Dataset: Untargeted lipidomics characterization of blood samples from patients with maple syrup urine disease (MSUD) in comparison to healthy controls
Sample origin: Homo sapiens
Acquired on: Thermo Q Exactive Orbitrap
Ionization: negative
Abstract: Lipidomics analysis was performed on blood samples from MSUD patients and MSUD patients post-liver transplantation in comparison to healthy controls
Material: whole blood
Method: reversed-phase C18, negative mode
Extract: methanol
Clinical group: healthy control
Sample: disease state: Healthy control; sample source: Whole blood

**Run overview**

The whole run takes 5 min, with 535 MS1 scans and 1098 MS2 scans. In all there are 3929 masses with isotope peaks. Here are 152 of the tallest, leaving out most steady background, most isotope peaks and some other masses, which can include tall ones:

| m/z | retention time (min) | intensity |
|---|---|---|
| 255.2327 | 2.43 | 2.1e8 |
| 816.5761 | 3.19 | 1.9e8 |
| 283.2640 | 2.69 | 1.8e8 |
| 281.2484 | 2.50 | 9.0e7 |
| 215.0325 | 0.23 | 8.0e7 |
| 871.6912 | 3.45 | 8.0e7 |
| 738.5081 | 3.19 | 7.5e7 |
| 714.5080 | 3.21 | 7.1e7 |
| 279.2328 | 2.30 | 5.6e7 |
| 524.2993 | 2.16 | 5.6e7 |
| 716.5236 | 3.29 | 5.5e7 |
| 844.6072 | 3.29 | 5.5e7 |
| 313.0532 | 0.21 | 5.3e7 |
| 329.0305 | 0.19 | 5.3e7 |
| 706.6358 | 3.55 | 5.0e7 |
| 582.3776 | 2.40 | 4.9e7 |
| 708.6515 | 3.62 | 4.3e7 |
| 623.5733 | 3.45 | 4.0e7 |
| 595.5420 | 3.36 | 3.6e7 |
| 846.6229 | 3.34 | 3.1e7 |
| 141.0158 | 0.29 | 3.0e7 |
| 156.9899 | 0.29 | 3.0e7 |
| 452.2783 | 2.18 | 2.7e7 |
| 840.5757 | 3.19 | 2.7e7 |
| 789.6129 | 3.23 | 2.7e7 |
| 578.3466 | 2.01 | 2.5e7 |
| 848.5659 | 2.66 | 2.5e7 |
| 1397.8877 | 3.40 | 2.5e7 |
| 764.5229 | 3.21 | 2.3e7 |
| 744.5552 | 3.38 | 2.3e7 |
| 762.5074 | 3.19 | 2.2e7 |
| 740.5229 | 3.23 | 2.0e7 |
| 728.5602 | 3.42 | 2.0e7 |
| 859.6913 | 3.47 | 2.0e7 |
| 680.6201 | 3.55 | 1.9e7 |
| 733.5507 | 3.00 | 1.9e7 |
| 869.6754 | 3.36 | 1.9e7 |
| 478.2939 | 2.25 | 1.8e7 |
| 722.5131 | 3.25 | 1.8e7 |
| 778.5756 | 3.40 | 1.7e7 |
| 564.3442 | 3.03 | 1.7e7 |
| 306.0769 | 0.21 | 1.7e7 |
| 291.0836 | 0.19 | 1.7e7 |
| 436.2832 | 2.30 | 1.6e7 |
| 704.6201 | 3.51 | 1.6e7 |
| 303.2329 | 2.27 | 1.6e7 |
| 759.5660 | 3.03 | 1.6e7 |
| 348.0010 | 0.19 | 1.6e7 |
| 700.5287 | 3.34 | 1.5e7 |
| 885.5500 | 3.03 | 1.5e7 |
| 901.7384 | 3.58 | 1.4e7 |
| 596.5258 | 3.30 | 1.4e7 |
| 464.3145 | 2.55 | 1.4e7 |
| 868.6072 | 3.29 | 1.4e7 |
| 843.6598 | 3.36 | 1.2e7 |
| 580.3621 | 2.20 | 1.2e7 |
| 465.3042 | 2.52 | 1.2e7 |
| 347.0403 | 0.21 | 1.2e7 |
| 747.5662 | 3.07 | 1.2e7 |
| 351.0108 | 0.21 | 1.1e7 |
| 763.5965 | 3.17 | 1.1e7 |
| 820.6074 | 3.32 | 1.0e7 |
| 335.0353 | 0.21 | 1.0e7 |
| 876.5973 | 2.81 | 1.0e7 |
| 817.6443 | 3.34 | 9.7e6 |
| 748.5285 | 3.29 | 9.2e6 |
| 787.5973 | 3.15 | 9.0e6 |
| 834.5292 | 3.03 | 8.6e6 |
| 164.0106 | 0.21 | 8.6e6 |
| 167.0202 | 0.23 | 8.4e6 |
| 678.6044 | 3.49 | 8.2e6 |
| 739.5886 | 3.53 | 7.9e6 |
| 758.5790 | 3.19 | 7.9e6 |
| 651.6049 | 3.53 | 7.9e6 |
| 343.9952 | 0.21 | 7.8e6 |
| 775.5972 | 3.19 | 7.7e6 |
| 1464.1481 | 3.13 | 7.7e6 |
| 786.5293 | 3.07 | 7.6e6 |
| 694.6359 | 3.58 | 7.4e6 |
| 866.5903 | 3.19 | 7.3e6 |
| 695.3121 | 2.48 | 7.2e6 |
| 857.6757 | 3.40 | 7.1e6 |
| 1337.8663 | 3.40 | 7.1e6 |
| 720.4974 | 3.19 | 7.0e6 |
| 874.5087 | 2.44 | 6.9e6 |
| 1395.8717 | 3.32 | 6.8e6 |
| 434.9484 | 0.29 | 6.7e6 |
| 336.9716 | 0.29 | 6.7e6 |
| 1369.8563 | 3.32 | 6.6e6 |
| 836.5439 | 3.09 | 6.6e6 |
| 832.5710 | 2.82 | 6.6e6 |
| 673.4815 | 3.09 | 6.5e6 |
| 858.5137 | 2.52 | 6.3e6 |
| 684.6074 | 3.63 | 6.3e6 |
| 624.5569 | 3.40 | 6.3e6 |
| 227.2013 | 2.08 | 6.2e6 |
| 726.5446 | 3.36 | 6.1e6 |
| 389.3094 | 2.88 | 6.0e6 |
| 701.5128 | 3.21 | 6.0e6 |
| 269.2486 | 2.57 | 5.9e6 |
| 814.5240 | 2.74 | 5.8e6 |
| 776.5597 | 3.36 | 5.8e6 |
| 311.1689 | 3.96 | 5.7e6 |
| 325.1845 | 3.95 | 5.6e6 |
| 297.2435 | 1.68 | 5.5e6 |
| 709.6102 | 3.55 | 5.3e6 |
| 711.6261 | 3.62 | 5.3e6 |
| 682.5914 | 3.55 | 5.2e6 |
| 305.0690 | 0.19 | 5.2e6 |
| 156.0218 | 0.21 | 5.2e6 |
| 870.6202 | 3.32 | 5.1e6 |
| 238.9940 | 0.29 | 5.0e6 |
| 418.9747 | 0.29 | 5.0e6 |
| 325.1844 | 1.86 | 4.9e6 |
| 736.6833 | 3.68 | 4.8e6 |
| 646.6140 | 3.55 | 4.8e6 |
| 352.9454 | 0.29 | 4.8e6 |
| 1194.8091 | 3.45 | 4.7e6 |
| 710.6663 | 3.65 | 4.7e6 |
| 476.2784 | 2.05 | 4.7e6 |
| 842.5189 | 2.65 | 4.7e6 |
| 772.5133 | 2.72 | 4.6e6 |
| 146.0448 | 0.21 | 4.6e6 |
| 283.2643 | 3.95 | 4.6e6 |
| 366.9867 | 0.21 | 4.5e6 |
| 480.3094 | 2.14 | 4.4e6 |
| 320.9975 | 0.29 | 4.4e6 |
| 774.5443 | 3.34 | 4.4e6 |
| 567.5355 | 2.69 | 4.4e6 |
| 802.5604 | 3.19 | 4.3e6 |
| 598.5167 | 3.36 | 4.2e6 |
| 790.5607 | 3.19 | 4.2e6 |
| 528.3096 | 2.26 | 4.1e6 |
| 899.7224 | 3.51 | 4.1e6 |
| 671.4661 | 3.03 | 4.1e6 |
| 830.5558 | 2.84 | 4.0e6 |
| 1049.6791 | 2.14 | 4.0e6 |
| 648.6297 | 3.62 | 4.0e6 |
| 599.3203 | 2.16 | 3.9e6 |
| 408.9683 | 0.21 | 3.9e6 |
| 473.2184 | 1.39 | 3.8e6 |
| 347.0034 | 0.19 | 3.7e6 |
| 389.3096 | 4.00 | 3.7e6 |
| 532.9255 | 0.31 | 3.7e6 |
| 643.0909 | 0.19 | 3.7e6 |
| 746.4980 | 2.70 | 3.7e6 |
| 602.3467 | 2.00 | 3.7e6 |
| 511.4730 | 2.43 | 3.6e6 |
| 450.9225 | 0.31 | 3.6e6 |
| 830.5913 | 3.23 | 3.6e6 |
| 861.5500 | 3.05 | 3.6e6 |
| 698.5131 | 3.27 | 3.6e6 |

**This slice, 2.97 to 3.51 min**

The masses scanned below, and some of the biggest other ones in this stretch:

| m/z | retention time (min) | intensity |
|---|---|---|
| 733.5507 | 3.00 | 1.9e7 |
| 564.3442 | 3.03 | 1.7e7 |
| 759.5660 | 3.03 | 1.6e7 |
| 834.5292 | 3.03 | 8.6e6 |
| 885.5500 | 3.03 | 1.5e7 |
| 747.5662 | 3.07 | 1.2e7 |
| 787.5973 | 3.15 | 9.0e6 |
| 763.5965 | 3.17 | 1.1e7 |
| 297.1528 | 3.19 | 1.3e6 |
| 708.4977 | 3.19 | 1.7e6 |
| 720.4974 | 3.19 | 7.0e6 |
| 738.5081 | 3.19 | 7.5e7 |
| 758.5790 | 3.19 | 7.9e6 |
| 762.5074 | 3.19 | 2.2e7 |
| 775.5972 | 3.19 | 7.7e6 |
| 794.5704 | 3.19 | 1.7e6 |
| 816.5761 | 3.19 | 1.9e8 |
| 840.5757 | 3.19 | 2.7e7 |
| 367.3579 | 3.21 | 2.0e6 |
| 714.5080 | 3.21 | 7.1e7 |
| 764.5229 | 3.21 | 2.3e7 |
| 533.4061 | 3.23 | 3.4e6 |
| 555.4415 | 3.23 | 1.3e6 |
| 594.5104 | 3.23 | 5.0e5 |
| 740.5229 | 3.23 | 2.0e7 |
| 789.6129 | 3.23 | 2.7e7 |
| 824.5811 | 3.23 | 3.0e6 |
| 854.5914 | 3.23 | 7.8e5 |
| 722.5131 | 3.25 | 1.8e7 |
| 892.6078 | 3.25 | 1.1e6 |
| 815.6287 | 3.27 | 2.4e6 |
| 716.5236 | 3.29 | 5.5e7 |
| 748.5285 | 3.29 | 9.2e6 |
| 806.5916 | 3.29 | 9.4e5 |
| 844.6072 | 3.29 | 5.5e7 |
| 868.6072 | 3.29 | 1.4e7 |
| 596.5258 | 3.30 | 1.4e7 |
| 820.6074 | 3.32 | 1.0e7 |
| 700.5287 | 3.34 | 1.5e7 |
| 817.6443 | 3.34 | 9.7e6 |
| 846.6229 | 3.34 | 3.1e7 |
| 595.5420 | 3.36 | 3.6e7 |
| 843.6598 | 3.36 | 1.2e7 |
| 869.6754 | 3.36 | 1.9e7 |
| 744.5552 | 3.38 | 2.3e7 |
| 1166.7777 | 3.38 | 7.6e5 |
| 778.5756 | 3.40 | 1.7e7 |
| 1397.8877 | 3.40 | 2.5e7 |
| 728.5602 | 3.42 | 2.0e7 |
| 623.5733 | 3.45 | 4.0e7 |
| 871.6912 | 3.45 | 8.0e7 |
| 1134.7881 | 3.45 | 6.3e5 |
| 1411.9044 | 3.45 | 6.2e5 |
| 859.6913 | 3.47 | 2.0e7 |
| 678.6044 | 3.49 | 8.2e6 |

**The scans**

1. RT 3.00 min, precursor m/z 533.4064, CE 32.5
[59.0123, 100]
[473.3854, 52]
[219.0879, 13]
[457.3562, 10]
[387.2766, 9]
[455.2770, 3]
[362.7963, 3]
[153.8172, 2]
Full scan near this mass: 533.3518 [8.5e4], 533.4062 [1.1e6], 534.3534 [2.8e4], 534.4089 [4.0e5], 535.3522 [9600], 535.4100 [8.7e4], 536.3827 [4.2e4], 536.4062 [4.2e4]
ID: Mass differences fit C2H4O2 to 473.3854. Candidate ion formulas, none certain: C30H53N4O4-, score 0.15.

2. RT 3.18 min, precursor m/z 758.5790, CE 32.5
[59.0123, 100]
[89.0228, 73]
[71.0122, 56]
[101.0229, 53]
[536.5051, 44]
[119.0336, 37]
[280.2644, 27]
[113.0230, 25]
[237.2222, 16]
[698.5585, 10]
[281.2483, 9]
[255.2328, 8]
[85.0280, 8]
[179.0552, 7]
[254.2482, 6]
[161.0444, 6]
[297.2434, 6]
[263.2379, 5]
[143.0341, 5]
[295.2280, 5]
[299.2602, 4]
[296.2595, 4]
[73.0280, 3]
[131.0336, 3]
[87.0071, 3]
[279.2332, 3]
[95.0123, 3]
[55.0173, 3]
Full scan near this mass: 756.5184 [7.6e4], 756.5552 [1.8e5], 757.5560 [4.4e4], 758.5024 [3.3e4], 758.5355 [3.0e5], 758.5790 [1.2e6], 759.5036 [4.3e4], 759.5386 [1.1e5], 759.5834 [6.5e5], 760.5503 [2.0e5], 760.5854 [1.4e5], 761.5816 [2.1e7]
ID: Ion formula C42H80NO10-; adduct and structure open. Much of the strong signal is not assigned to this ion.

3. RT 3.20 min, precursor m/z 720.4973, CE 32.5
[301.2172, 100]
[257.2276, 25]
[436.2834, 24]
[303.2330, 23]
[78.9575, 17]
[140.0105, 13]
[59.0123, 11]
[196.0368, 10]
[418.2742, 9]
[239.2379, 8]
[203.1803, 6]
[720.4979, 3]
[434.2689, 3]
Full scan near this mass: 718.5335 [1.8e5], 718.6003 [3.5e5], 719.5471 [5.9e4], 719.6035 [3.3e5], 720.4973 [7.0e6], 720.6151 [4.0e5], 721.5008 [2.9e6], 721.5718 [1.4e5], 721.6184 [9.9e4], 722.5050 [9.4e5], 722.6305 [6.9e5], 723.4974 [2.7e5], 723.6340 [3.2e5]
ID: Tentatively the lipid PE O-36:6 (C41H72NO7P, [M-H]-). Confidence 0.51.
Fragment ions: m/z 140.0105 C6H4O4-• | m/z 203.1803 C15H23- | m/z 239.2379 C16H31O- | m/z 257.2276 C19H29- | m/z 301.2172 C20H29O2- | m/z 303.2330 C20H31O2- | m/z 436.2834 C21H43NO6P- | m/z 720.4979 precursor

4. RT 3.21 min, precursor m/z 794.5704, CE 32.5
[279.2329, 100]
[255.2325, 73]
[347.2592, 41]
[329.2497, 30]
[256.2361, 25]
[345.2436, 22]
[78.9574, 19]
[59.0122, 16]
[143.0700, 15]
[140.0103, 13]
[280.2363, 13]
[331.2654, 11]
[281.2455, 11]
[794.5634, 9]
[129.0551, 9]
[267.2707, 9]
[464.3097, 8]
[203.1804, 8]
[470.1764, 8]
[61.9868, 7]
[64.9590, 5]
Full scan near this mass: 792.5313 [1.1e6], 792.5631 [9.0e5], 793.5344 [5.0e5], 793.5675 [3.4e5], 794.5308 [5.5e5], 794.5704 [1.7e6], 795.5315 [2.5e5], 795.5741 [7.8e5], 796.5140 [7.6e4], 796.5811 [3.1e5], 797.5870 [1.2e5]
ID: Likely formula C45H82NO8P ([M-H]-, ion C45H81NO8P-). Confidence 0.93. Likely class: Glycerophospholipids. A better scan would help confirm this.
Fragment ions: m/z 129.0551 C6H9O3- | m/z 203.1804 C15H23- | m/z 255.2325 C16H31O2- | m/z 279.2329 C18H31O2- | m/z 345.2436 C22H33O3- | m/z 347.2592 C22H35O3- | m/z 794.5634 precursor

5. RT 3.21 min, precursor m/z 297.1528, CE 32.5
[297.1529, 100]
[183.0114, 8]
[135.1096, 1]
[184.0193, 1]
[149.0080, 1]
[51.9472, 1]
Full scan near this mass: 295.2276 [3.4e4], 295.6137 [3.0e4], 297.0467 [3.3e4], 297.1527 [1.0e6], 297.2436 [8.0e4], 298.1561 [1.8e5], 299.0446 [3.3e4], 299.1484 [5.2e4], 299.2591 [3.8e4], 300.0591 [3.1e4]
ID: Ion formula probably C16H25O3S-. Confidence 0.59.
Fragment ions: m/z 183.0114 C8H7O3S- (C8H18 lost) | m/z 184.0193 C8H8O3S-• | m/z 297.1529 precursor
Possible structures for C16H26O3S [M-H]- (probability): 0.15 4-decan-3-ylbenzenesulfonic acid, CCCCCCCC(CC)c1ccc(S(=O)(=O)O)cc1 | 0.04 4-decylbenzenesulfonic acid, CCCCCCCCCCc1ccc(S(=O)(=O)O)cc1 | 0.81 none of these

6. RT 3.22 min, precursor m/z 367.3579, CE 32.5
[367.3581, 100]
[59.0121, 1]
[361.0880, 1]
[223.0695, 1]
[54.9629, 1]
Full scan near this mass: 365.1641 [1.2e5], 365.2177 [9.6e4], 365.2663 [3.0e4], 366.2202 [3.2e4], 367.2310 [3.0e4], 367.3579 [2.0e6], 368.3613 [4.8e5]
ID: Ion formula probably C24H47O2-.

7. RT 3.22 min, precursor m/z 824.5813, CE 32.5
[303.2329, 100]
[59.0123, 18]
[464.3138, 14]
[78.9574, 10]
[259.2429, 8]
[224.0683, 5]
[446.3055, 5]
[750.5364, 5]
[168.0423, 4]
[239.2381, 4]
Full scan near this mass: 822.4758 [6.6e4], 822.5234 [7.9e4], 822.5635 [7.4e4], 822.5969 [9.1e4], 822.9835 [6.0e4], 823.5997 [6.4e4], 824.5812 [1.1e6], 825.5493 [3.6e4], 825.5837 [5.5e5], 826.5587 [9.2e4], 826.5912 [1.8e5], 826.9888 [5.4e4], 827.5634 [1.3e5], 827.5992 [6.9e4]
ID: Tentatively the lipid PC O-36:5 (C44H80NO7P, [M+CH3COO]-). Confidence 0.57.
Fragment ions: m/z 224.0683 C7H15NO5P- | m/z 259.2429 C19H31- | m/z 303.2329 C20H31O2- | m/z 446.3055 C30H40NO2- | m/z 464.3138 C23H47NO6P-

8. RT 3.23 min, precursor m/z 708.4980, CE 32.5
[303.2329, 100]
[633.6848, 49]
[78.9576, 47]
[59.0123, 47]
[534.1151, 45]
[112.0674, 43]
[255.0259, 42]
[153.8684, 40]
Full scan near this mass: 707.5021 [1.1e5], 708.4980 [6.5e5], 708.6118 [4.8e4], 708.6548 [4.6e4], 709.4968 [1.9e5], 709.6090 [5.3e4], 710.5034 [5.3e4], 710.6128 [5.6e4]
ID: Ion formula probably C40H71NO7P-. A better scan would help confirm this. Much of the strong signal is not assigned to this ion.

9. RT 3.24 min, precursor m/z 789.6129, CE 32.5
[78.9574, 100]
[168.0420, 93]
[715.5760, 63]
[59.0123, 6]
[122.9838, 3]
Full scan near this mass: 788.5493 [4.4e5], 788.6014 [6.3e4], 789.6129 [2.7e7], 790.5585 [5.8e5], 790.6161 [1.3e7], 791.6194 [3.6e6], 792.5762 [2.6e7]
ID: Ion formula C43H86N2O8P-; adduct and structure open. Confidence 1.00. Likely class: Sphingolipids.
Fragment ions: m/z 168.0420 C4H11NO4P- | m/z 715.5760 C40H80N2O6P- (C3H6O2 lost)

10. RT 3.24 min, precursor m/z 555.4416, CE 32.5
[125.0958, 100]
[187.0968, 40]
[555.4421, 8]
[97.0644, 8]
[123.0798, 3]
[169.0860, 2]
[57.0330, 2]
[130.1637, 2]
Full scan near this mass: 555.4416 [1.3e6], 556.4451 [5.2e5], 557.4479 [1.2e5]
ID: Likely formula C36H60O4 ([M-H]-, ion C36H59O4-).

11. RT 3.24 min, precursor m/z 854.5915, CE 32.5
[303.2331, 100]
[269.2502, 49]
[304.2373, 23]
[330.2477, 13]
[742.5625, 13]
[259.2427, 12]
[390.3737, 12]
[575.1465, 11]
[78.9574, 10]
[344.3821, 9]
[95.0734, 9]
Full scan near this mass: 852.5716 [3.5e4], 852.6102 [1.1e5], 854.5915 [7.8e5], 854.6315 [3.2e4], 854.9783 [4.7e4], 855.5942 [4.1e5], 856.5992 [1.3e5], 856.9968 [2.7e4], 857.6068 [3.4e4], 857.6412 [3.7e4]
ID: Ion formula probably C47H85NO10P-. Confidence 0.89. Likely class: Glycerophospholipids.
Fragment ions: m/z 259.2427 C19H31- | m/z 303.2331 C20H31O2- | m/z 390.3737 C26H48NO- | m/z 742.5625 C45H76NO7-

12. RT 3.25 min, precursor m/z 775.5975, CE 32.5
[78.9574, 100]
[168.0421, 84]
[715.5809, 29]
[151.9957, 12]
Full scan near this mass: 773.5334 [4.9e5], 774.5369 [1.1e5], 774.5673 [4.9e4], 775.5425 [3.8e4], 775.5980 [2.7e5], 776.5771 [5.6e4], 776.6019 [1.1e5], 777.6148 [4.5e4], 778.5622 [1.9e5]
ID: Ion formula C42H84N2O8P-; adduct and structure open.

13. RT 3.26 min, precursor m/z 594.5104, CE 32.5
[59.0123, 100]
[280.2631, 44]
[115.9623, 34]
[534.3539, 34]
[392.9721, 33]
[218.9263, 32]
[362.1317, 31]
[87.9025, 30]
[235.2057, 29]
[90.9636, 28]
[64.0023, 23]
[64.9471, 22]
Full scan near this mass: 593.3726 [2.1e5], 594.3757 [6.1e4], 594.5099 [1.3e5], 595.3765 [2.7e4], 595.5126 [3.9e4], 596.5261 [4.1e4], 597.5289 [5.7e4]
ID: Ion formula probably C36H68NO5-. Much of the strong signal is not assigned to this ion.

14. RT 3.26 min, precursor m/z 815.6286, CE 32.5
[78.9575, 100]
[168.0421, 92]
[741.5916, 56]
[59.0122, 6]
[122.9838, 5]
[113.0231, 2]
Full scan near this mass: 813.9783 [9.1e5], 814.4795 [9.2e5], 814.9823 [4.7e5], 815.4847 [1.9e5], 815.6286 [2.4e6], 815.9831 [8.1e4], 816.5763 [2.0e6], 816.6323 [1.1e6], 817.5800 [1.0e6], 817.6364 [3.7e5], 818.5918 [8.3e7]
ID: Ion formula C45H88N2O8P-; adduct and structure open. Confidence 1.00. Likely class: Sphingolipids.
Fragment ions: m/z 168.0421 C4H11NO4P- | m/z 741.5916 C42H82N2O6P- (C3H6O2 lost)

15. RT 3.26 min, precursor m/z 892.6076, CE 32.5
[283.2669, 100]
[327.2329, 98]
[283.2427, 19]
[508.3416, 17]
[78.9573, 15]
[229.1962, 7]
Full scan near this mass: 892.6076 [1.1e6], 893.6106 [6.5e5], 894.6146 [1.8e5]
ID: Ion formula C50H87NO10P-; adduct and structure open. Confidence 0.99. Likely class: Glycerophospholipids.
Fragment ions: m/z 229.1962 C17H25- | m/z 283.2427 C21H31- | m/z 327.2329 C22H31O2-

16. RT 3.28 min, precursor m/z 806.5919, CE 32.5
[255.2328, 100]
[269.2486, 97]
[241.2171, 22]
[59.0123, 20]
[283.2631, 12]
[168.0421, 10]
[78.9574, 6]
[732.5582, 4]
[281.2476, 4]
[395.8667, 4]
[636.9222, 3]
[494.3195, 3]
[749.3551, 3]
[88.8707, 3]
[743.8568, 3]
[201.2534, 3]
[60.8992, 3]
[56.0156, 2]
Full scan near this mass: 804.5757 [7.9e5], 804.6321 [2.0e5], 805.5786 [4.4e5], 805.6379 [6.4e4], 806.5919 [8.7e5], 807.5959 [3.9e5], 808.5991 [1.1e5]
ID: phosphatidylcholine; PC 16:0_17:0; C41H82NO8P; [M+CH3COO]-. The spectrum gives chain length, not branching or attachment site.
Fragment ions: m/z 168.0421 C4H11NO4P- | m/z 241.2171 C15H29O2- | m/z 255.2328 C16H31O2- | m/z 269.2486 C17H33O2- | m/z 281.2476 C18H33O2- | m/z 283.2631 C18H35O2-

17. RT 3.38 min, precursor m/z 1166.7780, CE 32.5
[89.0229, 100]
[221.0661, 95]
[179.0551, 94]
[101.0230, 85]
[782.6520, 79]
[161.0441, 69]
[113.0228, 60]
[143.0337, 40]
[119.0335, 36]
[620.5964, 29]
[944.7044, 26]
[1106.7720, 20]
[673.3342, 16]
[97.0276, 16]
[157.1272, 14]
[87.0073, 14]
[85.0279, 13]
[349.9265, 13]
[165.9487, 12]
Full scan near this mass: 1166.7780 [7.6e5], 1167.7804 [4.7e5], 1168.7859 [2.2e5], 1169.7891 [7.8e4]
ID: Ion formula C60H112NO20-; adduct and structure open.

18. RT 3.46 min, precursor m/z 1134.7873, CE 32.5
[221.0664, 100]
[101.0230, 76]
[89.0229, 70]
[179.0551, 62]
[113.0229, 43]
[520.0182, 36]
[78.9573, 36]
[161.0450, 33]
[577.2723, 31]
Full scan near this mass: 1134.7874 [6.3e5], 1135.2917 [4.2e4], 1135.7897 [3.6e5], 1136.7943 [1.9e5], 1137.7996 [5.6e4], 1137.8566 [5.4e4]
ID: Tentatively iGb3Cer d18:1/24:0, CCCCCCCCCCCCCC=CC(O)C(COC1OC(CO)C(OC2OC(CO)C(O)C(OC3OC(CO)C(O)C(O)C3O)C2O)C(O)C1O)NC(=O)CCCCCCCCCCCCCCCCCCCCCCC or a related isomer (C60H113NO18, [M-H]-).

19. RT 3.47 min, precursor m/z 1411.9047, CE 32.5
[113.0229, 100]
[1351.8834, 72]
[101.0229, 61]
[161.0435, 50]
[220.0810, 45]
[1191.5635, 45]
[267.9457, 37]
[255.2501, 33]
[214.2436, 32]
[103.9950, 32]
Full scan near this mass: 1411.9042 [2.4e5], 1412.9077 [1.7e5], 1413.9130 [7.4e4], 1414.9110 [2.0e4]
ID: Ion formula probably C71H131N2O25-.

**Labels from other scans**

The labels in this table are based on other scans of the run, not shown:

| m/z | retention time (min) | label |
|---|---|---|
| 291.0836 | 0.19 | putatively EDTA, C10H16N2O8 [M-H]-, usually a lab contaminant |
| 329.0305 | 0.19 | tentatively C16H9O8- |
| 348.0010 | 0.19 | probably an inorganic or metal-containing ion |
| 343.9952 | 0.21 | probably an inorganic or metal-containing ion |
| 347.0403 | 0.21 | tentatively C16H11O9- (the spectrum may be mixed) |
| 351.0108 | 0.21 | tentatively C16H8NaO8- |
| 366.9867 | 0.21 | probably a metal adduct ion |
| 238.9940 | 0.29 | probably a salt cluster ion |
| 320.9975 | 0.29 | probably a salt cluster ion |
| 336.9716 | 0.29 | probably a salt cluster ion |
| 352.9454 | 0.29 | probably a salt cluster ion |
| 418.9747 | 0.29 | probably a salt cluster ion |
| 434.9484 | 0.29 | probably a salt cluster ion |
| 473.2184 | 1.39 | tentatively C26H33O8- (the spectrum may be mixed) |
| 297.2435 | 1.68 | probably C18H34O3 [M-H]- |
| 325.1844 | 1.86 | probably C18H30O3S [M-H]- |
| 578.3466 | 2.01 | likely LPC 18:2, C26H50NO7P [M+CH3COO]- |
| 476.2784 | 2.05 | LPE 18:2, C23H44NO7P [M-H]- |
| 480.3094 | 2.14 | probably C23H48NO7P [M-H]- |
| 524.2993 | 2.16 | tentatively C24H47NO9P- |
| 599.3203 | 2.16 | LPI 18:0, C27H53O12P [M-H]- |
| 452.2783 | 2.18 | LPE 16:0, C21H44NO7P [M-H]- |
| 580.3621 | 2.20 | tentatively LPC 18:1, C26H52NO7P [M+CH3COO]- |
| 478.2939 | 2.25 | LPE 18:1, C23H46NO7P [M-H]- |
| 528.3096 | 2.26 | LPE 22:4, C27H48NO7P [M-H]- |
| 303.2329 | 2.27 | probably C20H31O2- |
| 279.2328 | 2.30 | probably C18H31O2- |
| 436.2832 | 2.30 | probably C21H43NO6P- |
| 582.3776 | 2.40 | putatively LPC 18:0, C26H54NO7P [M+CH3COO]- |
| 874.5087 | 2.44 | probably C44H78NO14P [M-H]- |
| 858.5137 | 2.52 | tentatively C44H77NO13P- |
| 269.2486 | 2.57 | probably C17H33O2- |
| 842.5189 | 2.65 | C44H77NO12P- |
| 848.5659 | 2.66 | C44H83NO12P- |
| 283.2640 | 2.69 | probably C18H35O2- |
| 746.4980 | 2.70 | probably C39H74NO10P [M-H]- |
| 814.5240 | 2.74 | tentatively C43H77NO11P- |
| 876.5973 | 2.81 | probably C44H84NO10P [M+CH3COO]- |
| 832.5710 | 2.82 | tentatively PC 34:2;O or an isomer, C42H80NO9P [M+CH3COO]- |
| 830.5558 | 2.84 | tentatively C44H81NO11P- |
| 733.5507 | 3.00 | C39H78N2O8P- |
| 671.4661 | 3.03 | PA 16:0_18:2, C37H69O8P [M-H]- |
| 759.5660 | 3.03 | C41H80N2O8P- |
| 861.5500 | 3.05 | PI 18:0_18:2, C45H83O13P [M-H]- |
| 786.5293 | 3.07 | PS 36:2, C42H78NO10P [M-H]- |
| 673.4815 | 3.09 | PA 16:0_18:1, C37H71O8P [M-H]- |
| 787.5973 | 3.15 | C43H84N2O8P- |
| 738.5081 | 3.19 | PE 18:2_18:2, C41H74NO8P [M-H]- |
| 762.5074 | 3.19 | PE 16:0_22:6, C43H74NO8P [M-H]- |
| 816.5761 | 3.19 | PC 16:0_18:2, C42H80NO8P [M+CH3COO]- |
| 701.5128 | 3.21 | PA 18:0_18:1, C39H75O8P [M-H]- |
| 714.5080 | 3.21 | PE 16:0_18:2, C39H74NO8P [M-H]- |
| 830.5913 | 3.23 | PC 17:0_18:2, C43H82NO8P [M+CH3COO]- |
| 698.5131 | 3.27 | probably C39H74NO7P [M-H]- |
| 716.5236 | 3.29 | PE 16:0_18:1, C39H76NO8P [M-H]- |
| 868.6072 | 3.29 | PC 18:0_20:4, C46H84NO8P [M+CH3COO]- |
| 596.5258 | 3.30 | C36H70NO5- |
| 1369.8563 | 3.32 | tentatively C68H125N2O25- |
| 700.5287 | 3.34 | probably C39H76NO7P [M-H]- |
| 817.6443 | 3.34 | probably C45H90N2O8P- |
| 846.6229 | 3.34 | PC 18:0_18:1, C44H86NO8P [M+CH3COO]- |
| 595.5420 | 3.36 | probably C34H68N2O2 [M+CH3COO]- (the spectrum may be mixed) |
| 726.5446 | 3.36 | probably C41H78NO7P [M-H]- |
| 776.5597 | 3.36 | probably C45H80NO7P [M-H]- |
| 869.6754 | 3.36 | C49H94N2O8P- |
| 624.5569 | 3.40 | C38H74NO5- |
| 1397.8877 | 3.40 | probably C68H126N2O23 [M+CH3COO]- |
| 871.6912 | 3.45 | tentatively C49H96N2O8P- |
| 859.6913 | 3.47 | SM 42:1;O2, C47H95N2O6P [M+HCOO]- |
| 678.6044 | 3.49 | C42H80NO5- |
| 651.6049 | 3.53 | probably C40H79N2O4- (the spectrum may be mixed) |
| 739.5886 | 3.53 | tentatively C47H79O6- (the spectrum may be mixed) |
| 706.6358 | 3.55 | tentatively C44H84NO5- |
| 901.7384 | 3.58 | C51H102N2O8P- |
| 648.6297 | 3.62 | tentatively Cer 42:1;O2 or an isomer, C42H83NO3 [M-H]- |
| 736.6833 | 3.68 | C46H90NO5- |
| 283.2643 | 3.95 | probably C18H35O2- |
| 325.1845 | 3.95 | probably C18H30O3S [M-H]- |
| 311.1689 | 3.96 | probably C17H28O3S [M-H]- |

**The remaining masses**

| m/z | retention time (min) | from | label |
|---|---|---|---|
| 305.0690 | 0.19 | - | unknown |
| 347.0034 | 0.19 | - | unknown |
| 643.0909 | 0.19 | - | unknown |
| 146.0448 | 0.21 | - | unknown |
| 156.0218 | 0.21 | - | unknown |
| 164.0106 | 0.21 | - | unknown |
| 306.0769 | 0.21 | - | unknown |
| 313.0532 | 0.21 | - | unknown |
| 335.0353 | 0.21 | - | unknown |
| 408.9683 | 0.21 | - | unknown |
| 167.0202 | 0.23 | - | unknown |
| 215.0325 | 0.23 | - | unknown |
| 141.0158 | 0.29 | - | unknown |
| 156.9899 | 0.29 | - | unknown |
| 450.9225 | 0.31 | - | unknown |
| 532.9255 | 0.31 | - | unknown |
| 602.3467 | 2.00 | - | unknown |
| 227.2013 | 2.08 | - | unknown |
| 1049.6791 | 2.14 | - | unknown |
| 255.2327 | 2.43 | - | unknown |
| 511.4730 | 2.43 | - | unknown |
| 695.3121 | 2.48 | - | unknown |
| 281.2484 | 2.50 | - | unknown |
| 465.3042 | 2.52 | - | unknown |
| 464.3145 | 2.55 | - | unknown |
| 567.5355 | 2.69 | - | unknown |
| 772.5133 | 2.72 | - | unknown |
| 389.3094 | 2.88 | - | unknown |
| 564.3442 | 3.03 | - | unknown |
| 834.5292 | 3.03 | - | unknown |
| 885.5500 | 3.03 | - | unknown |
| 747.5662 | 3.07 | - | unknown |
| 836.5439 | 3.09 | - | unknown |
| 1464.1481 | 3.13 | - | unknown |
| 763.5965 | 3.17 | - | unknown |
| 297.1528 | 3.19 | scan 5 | tentatively C16H25O3S- |
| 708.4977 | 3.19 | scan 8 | tentatively C40H71NO7P- (the spectrum may be mixed) |
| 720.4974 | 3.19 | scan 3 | tentatively PE O-36:6, C41H72NO7P [M-H]- |
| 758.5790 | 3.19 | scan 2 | probably C42H80NO10- (the spectrum may be mixed) |
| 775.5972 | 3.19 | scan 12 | probably C42H84N2O8P- |
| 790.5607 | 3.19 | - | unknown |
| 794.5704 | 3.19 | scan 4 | probably C45H82NO8P [M-H]- |
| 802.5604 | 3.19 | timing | probably [M+HCOO]- of the molecule that gives 816.5761 (PC 16:0_18:2) |
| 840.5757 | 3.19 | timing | probably [M+HCOO]- of the molecule that gives 794.5704 (C45H82NO8P) |
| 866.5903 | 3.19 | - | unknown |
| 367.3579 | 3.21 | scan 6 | tentatively C24H47O2- |
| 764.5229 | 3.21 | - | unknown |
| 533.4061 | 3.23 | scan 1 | unknown |
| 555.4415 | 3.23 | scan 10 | probably C36H60O4 [M-H]- |
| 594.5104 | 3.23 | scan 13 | tentatively C36H68NO5- (the spectrum may be mixed) |
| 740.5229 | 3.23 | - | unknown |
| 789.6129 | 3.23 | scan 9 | C43H86N2O8P- |
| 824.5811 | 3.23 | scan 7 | tentatively PC O-36:5, C44H80NO7P [M+CH3COO]- |
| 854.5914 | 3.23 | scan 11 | tentatively C47H85NO10P- |
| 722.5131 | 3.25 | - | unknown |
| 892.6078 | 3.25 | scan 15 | C50H87NO10P- |
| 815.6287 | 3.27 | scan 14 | C45H88N2O8P- |
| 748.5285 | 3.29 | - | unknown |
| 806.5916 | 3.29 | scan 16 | PC 16:0_17:0, C41H82NO8P [M+CH3COO]- |
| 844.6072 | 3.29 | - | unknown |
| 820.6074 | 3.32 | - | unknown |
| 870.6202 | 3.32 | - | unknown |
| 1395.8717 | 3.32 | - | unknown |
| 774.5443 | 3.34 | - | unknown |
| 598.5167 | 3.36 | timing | probably [M+NO3]- of the molecule that gives 595.5420 (C34H68N2O2) |
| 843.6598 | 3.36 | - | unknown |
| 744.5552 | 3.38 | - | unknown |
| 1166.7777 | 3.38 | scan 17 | probably C60H112NO20- |
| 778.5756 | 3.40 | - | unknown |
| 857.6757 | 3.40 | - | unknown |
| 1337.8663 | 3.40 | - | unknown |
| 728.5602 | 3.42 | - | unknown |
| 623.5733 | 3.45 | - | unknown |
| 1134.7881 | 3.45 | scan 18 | tentatively iGb3Cer d18:1/24:0 or an isomer, C60H113NO18 [M-H]- |
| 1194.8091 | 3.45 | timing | probably [M+CH3COO]- of the molecule that gives 1134.7881 (tentatively iGb3Cer d18:1/24:0 or an isomer) |
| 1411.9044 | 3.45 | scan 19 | tentatively C71H131N2O25- |
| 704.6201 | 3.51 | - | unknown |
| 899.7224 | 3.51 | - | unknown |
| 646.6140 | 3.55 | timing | probably [M-H]- of the molecule that gives 706.6358 (tentatively C42H81NO3) |
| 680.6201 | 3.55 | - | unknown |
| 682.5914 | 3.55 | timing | probably [M+Cl]- of the molecule that gives 706.6358 (tentatively C42H81NO3) |
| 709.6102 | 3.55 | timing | probably [M+NO3]- of the molecule that gives 706.6358 (tentatively C42H81NO3) |
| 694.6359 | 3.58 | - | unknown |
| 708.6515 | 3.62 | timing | probably [M+CH3COO]- of the molecule that gives 648.6297 (tentatively Cer 42:1;O2 or an isomer) |
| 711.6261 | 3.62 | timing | probably [M+NO3]- of the molecule that gives 648.6297 (tentatively Cer 42:1;O2 or an isomer) |
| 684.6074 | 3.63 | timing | probably [M+Cl]- of the molecule that gives 648.6297 (tentatively Cer 42:1;O2 or an isomer) |
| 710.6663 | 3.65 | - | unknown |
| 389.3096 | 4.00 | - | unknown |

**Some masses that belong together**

- At 3.19 min, 2 masses probably come from one molecule, PC 16:0_18:2 (C42H80NO8P): 816.5761 [M+CH3COO]- and 802.5604 [M+HCOO]-.
- At 3.19 min, 2 masses probably come from one molecule, C45H82NO8P: 794.5704 [M-H]- and 840.5757 [M+HCOO]-.
- At 3.36 min, 2 masses probably come from one molecule, C34H68N2O2: 595.5420 [M+CH3COO]- and 598.5167 [M+NO3]-.
- At 3.45 min, 2 masses probably come from one molecule, tentatively iGb3Cer d18:1/24:0 or an isomer (C60H113NO18): 1134.7881 [M-H]- and 1194.8091 [M+CH3COO]-.
- At 3.55 min, 4 masses probably come from one molecule, C42H81NO3: 706.6358 [M+CH3COO]-, 646.6140 [M-H]-, 682.5914 [M+Cl]- and 709.6102 [M+NO3]-.
- At 3.62 min, 4 masses probably come from one molecule, tentatively Cer 42:1;O2 or an isomer (C42H83NO3): 648.6297 [M-H]-, 708.6515 [M+CH3COO]-, 684.6074 [M+Cl]- and 711.6261 [M+NO3]-.